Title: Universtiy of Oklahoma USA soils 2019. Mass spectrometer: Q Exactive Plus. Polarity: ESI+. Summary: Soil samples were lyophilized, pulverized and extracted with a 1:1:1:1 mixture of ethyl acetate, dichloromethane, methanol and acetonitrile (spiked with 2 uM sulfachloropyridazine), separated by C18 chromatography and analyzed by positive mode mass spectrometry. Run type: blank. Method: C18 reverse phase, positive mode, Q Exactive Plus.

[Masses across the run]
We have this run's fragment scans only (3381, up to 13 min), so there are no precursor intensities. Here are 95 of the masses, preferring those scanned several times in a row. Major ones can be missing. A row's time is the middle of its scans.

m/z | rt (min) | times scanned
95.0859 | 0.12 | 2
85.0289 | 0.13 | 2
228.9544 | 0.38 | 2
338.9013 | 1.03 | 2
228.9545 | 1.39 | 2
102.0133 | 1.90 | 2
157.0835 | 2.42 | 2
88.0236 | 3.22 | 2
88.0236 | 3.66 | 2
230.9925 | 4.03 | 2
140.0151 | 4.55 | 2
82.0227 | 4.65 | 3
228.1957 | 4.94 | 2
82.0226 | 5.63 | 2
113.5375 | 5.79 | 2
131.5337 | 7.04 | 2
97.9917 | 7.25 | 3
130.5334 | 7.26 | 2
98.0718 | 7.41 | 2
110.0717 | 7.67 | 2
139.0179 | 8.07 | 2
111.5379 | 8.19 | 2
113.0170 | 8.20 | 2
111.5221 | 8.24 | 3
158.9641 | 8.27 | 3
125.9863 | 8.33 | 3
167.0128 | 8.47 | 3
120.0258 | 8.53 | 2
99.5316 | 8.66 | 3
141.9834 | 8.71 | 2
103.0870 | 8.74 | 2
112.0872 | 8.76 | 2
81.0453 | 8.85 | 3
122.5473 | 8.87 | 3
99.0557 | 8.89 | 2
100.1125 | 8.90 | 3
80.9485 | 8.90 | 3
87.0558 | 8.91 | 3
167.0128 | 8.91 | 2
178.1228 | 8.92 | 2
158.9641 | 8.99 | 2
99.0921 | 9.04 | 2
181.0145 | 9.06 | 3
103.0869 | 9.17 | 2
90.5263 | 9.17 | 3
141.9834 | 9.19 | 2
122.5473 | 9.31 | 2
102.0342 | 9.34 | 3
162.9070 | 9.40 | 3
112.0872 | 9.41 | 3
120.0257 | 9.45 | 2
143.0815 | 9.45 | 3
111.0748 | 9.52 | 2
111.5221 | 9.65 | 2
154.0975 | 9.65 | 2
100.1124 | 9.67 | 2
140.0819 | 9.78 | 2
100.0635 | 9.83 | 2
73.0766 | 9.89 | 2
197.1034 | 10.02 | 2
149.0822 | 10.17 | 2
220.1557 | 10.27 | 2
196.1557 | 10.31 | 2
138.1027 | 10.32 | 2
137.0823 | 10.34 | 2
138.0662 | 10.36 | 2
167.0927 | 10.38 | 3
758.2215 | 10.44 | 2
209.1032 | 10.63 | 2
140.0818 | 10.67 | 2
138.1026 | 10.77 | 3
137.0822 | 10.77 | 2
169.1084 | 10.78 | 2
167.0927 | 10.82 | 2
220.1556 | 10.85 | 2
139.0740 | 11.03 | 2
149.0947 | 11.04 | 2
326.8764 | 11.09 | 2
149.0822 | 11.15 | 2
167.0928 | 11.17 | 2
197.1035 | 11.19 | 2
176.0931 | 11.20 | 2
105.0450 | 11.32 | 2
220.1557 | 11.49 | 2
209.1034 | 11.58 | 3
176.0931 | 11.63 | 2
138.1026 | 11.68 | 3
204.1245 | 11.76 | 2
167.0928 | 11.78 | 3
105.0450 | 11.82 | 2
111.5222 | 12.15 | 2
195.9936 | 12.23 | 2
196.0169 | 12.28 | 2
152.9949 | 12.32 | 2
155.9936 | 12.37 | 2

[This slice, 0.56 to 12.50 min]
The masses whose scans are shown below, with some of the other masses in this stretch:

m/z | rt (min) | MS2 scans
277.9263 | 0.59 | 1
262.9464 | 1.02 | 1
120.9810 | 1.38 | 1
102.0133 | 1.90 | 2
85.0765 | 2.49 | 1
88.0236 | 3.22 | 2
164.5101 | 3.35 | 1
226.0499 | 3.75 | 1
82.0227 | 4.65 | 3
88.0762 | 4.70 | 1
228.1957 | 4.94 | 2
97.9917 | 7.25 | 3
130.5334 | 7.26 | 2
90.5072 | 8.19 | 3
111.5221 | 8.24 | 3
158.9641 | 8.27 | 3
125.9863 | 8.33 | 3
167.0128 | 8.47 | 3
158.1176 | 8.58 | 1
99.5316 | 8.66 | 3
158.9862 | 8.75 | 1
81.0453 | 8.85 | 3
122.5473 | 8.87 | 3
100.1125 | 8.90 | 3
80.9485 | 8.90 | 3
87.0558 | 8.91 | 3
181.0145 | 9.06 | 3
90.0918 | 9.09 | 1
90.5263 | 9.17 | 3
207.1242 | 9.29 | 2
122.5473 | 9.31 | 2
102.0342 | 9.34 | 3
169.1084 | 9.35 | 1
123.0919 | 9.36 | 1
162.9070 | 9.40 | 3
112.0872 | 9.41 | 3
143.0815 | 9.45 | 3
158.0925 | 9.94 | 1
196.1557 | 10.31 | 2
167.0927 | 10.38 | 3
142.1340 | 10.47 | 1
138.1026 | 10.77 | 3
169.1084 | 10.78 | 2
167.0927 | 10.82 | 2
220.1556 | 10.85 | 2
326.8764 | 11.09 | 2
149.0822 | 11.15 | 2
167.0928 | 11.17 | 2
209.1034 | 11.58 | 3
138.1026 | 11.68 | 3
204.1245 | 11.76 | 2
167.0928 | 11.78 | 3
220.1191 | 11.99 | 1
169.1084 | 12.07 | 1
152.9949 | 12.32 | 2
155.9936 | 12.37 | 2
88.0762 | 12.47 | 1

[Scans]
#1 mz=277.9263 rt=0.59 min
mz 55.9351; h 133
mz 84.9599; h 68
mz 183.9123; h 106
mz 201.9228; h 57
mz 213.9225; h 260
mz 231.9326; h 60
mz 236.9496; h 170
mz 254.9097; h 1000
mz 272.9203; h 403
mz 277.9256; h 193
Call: Likely inorganic or metal-containing ion.

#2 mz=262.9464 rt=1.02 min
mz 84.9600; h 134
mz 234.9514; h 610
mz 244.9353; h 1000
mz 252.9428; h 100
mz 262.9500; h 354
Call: Likely inorganic or metal-containing ion.

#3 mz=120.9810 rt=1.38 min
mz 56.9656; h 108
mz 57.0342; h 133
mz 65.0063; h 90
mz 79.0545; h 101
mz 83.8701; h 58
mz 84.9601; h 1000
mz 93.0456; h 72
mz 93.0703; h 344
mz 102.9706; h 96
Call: Likely inorganic or metal-containing ion.

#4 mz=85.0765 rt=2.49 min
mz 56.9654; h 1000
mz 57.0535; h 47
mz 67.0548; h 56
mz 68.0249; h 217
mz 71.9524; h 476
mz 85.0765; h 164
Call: No confident formula. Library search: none.

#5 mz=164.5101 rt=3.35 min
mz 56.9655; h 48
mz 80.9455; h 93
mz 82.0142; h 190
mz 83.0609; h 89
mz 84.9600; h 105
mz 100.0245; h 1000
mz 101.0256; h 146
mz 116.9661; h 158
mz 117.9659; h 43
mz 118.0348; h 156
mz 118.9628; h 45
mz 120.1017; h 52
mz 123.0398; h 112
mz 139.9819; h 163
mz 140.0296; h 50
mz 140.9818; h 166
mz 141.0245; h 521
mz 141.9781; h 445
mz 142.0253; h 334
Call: No confident formula. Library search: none.

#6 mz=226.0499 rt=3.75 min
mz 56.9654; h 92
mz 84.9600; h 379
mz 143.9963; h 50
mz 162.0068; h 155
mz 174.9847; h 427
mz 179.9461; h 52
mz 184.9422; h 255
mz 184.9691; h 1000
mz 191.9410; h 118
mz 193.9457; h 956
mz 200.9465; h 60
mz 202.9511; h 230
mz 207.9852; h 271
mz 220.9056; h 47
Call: Likely inorganic or metal-containing ion.

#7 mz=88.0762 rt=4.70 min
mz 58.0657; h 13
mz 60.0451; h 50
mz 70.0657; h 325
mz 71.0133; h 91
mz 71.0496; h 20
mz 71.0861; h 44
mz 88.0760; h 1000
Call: Losses from the precursor: H2O to 70.0657, C2H4 to 60.0451. Small ions: 71.0496 C4H7O+, 70.0657 C4H8N+. Often a marker: 70.0657 (proline immonium); isomers are possible. No confident formula. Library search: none.

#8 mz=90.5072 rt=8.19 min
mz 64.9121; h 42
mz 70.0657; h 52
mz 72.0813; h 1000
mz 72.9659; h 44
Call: No confident formula. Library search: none.

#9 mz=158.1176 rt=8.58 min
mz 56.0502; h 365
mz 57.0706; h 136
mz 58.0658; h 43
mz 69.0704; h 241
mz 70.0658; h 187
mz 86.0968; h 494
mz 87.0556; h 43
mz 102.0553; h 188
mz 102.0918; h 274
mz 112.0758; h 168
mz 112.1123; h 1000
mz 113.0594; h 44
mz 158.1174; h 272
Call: C8H16NO2+; most likely C8H15NO2 as [M+H]+. No structure assigned.
Fragment ions:
  56.0502 = C3H6N+
  57.0706 = C4H9+
  58.0658 = C3H8N+
  69.0704 = C5H9+ (C3H7NO2 lost)
  70.0658 = C4H8N+ (C4H8O2 lost)
  86.0968 = C5H12N+ (C3H4O2 lost)
  102.0553 = C4H8NO2+ (C4H8 lost)
  102.0918 = C5H12NO+ (C3H4O lost)
  112.0758 = C6H10NO+ (C2H6O lost)
  112.1123 = C7H14N+ (CH2O2 lost)
  113.0594 = C6H9O2+ (C2H7N lost)
  158.1174 = precursor
Chance of each structure for C8H15NO2 [M+H]+:
  0.13 2-(ethenylamino)-4-methylpentanoic acid, C=CNC(CC(C)C)C(=O)O
  0.04 2-methyl-4-(2-methylpropyl)-1,3-oxazolidin-5-one, CC(C)CC1NC(C)OC1=O
  0.83 none of these

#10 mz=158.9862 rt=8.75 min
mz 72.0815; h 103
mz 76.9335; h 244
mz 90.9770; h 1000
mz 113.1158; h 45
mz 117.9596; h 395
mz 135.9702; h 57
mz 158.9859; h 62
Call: Likely inorganic or metal-containing ion.

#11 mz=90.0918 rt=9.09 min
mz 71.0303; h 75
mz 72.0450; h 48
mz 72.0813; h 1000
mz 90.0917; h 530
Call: Likely Dimethylethanolamine, CN(C)CCO (C4H11NO, [M+H]+). Class: Organonitrogen compounds.
Fragment ions:
  72.0813 = C4H10N+ (H2O lost)
  90.0917 = precursor
Chance of each structure for C4H11NO [M+H]+:
  0.76 Dimethylethanolamine, CN(C)CCO
  0.24 none of these

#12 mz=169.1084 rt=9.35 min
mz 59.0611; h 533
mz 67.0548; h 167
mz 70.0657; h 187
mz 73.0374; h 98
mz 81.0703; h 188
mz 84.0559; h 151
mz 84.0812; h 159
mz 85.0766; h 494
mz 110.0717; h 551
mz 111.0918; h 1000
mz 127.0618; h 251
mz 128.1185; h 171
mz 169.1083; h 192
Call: Composition C7H13N4O+; not identified further.
Fragment ions:
  59.0611 = C2H7N2+
  67.0548 = C5H7+
  70.0657 = C4H8N+ (C3H5N3O lost)
  84.0559 = C3H6N3+ (C4H7NO lost)
  84.0812 = C5H10N+ (C2H3N3O lost)
  85.0766 = C4H9N2+ (C3H4N2O lost)
  110.0717 = C5H8N3+ (C2H5NO lost)
  111.0918 = C6H11N2+ (CH2N2O lost)
  127.0618 = C4H7N4O+ (C3H6 lost)
  169.1083 = precursor

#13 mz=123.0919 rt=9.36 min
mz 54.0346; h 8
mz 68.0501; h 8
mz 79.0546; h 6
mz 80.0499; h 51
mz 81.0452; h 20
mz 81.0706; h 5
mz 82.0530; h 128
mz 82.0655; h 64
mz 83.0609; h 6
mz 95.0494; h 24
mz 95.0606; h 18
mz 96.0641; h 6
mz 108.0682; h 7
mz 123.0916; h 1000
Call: Composition C7H11N2+; not identified further.
Fragment ions:
  54.0346 = C3H4N+ (C4H7N lost)
  68.0501 = C4H6N+ (C3H5N lost)
  79.0546 = C6H7+ (CH4N2 lost)
  80.0499 = C5H6N+ (C2H5N lost)
  81.0452 = C4H5N2+ (C3H6 lost)
  81.0706 = C6H9+ (CH2N2 lost)
  82.0655 = C5H8N+ (C2H3N lost)
  83.0609 = C4H7N2+ (C3H4 lost)
  95.0606 = C5H7N2+ (C2H4 lost)
  123.0916 = precursor

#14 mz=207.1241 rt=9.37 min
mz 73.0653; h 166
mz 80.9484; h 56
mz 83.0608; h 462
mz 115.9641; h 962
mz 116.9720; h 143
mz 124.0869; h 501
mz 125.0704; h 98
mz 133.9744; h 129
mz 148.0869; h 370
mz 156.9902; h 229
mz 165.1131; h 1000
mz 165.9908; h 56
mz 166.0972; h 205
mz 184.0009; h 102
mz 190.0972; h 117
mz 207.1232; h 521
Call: Composition C10H15N4O+; not identified further.
Fragment ions:
  73.0653 = C4H9O+
  83.0608 = C4H7N2+
  124.0869 = C6H10N3+ (C4H5NO lost)
  125.0704 = C6H9N2O+ (C4H6N2 lost)
  148.0869 = C8H10N3+ (C2H5NO lost)
  165.1131 = C8H13N4+ (C2H2O lost)
  166.0972 = C8H12N3O+ (C2H3N lost)
  190.0972 = C10H12N3O+ (NH3 lost)
  207.1232 = precursor

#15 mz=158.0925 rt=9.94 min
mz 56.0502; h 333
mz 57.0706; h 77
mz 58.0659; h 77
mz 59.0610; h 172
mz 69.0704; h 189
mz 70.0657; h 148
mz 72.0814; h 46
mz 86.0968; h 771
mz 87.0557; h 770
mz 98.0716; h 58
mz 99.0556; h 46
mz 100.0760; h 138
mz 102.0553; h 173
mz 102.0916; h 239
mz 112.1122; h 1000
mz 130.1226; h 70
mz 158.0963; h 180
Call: Composition C6H12N3O2+; not identified further.
Fragment ions:
  56.0502 = C3H6N+
  57.0706 = C4H9+
  58.0659 = C3H8N+
  59.0610 = C2H7N2+ (C4H5NO2 lost)
  69.0704 = C5H9+ (CH3N3O2 lost)
  70.0657 = C4H8N+ (C2H4N2O2 lost)
  72.0814 = C4H10N+ (C2H2N2O2 lost)
  86.0968 = C5H12N+ (CN2O2 lost)
  87.0557 = C3H7N2O+ (C3H5NO lost)
  98.0716 = C4H8N3+ (C2H4O2 lost)
  99.0556 = C4H7N2O+ (C2H5NO lost)
  100.0760 = C5H10NO+ (CH2N2O lost)
  102.0553 = C4H8NO2+ (C2H4N2 lost)
  102.0916 = C5H12NO+ (CN2O lost)

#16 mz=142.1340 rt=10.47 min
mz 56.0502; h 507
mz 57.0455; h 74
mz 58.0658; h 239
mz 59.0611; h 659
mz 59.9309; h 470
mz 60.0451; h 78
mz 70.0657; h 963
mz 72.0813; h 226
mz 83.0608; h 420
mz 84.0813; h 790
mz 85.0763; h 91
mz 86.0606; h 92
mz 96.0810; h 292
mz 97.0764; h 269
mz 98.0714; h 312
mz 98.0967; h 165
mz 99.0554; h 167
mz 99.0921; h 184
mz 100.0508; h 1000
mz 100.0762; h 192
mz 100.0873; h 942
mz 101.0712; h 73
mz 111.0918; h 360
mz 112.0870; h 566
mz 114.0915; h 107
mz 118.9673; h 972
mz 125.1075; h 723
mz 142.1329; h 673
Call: Composition C7H16N3+; not identified further.
Fragment ions:
  56.0502 = C3H6N+ (C4H10N2 lost)
  57.0455 = C2H5N2+ (C5H11N lost)
  58.0658 = C3H8N+ (C4H8N2 lost)
  59.0611 = C2H7N2+ (C5H9N lost)
  70.0657 = C4H8N+ (C3H8N2 lost)
  72.0813 = C4H10N+ (C3H6N2 lost)
  83.0608 = C4H7N2+ (C3H9N lost)
  84.0813 = C5H10N+ (C2H6N2 lost)
  85.0763 = C4H9N2+ (C3H7N lost)
  96.0810 = C6H10N+ (CH6N2 lost)
  97.0764 = C5H9N2+ (C2H7N lost)
  98.0714 = C4H8N3+ (C3H8 lost)
  98.0967 = C6H12N+ (CH4N2 lost)
  99.0921 = C5H11N2+ (C2H5N lost)
  100.0873 = C4H10N3+ (C3H6 lost)
  111.0918 = C6H11N2+ (CH5N lost)
  112.0870 = C5H10N3+ (C2H6 lost)
  125.1075 = C7H13N2+ (NH3 lost)
  142.1329 = precursor

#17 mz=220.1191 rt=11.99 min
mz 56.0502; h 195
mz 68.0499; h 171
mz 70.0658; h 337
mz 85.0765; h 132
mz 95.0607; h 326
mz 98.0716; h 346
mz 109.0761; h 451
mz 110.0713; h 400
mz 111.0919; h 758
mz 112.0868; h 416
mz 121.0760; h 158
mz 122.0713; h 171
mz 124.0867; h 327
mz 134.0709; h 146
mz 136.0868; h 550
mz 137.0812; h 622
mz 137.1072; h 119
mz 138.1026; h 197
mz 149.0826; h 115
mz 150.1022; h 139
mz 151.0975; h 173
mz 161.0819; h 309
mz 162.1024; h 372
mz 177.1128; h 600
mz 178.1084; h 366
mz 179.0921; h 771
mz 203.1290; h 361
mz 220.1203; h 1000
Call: Tentative composition C10H14N5O+.
Fragment ions:
  56.0502 = C3H6N+
  68.0499 = C4H6N+
  70.0658 = C4H8N+
  85.0765 = C4H9N2+
  95.0607 = C5H7N2+
  98.0716 = C4H8N3+
  109.0761 = C6H9N2+
  110.0713 = C5H8N3+
  111.0919 = C6H11N2+
  112.0868 = C5H10N3+
  121.0760 = C7H9N2+ (C3H5N3O lost)
  122.0713 = C6H8N3+ (C4H6N2O lost)
  124.0867 = C6H10N3+ (C4H4N2O lost)
  134.0709 = C7H8N3+ (C3H6N2O lost)
  136.0868 = C7H10N3+ (C3H4N2O lost)
  137.1072 = C8H13N2+ (C2HN3O lost)
  138.1026 = C7H12N3+ (C3H2N2O lost)
  149.0826 = C7H9N4+ (C3H5NO lost)
  150.1022 = C8H12N3+ (C2H2N2O lost)
  151.0975 = C7H11N4+ (C3H3NO lost)
  161.0819 = C8H9N4+ (C2H5NO lost)
  162.1024 = C9H12N3+ (CH2N2O lost)
  178.1084 = C8H12N5+ (C2H2O lost)
  179.0921 = C8H11N4O+ (C2H3N lost)
  220.1203 = precursor

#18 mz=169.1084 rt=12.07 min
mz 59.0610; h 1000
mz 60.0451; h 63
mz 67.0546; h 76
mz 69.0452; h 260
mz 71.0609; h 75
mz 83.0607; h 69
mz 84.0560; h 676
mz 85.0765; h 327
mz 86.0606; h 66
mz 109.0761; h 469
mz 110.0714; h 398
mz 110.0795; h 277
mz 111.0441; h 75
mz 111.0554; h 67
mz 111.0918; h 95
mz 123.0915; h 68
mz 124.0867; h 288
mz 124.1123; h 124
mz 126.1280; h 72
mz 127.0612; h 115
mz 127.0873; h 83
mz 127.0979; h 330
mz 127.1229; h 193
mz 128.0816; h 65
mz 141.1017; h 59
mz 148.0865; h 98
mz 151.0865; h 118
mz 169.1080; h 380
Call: C7H13N4O+; most likely C7H12N4O as [M+H]+. No structure assigned.
Fragment ions:
  59.0610 = C2H7N2+
  60.0451 = C2H6NO+
  67.0546 = C5H7+
  69.0452 = C3H5N2+
  71.0609 = C3H7N2+ (C4H6N2O lost)
  83.0607 = C4H7N2+ (C3H6N2O lost)
  84.0560 = C3H6N3+ (C4H7NO lost)
  85.0765 = C4H9N2+ (C3H4N2O lost)
  109.0761 = C6H9N2+ (CH4N2O lost)
  110.0714 = C5H8N3+ (C2H5NO lost)
  111.0554 = C5H7N2O+ (C2H6N2 lost)
  111.0918 = C6H11N2+ (CH2N2O lost)
  124.0867 = C6H10N3+ (CH3NO lost)
  127.0612 = C4H7N4O+ (C3H6 lost)
  127.0873 = C6H11N2O+ (CH2N2 lost)
  127.0979 = C5H11N4+ (C2H2O lost)
  128.0816 = C5H10N3O+ (C2H3N lost)
  169.1080 = precursor

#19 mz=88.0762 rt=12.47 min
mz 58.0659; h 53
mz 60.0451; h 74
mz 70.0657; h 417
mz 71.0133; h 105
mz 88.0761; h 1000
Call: Losses from the precursor: H2O to 70.0657, C2H4 to 60.0451, CH2O to 58.0659. Small ions: 70.0657 C4H8N+. Often a marker: 70.0657 (proline immonium); isomers are possible. No confident formula. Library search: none.

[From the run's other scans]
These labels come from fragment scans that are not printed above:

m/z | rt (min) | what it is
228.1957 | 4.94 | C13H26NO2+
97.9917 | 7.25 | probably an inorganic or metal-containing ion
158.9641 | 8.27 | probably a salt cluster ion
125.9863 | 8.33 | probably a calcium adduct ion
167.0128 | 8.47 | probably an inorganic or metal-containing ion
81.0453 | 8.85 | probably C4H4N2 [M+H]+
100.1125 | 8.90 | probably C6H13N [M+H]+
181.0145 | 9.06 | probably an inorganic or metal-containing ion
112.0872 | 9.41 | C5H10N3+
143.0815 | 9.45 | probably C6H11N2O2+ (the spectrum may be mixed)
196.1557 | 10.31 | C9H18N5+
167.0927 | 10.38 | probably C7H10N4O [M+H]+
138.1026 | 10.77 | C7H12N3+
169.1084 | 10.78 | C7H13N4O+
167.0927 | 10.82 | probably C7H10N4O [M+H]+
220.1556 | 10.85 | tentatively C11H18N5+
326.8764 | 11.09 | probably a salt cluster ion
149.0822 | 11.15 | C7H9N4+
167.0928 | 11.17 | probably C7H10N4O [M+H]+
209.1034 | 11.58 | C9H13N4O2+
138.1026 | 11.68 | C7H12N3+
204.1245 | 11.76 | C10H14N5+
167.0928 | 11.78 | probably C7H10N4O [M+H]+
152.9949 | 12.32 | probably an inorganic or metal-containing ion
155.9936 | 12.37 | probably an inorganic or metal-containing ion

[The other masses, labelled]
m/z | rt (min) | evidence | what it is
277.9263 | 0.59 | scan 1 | probably an inorganic or metal-containing ion
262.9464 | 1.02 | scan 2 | probably an inorganic or metal-containing ion
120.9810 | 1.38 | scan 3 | probably an inorganic or metal-containing ion
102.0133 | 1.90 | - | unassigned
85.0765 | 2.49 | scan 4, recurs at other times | unassigned (perhaps background, or a peak's tail)
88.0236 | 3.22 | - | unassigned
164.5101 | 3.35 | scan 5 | unassigned
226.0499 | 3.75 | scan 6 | probably an inorganic or metal-containing ion
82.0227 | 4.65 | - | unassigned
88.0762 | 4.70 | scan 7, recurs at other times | unassigned (perhaps background, or a peak's tail)
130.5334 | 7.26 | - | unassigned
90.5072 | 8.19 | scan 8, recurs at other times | unassigned (perhaps background, or a peak's tail)
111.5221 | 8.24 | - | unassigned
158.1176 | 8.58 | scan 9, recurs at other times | probably C8H15NO2 [M+H]+ (perhaps background, or a peak's tail)
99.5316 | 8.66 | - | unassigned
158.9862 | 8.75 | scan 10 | probably an inorganic or metal-containing ion
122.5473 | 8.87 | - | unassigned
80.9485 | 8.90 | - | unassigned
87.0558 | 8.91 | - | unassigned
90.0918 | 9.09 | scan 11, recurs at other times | likely Dimethylethanolamine, C4H11NO [M+H]+ (perhaps background, or a peak's tail)
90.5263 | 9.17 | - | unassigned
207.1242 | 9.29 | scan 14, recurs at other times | C10H15N4O+ (perhaps background, or a peak's tail)
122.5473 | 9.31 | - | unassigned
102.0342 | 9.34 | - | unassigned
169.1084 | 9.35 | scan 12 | C7H13N4O+
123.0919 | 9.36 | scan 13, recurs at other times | C7H11N2+ (perhaps background, or a peak's tail)
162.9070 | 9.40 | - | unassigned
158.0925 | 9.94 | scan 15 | C6H12N3O2+
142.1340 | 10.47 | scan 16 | C7H16N3+
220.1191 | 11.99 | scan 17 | tentatively C10H14N5O+
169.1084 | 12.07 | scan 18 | probably C7H12N4O [M+H]+
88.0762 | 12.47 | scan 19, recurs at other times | unassigned (perhaps background, or a peak's tail)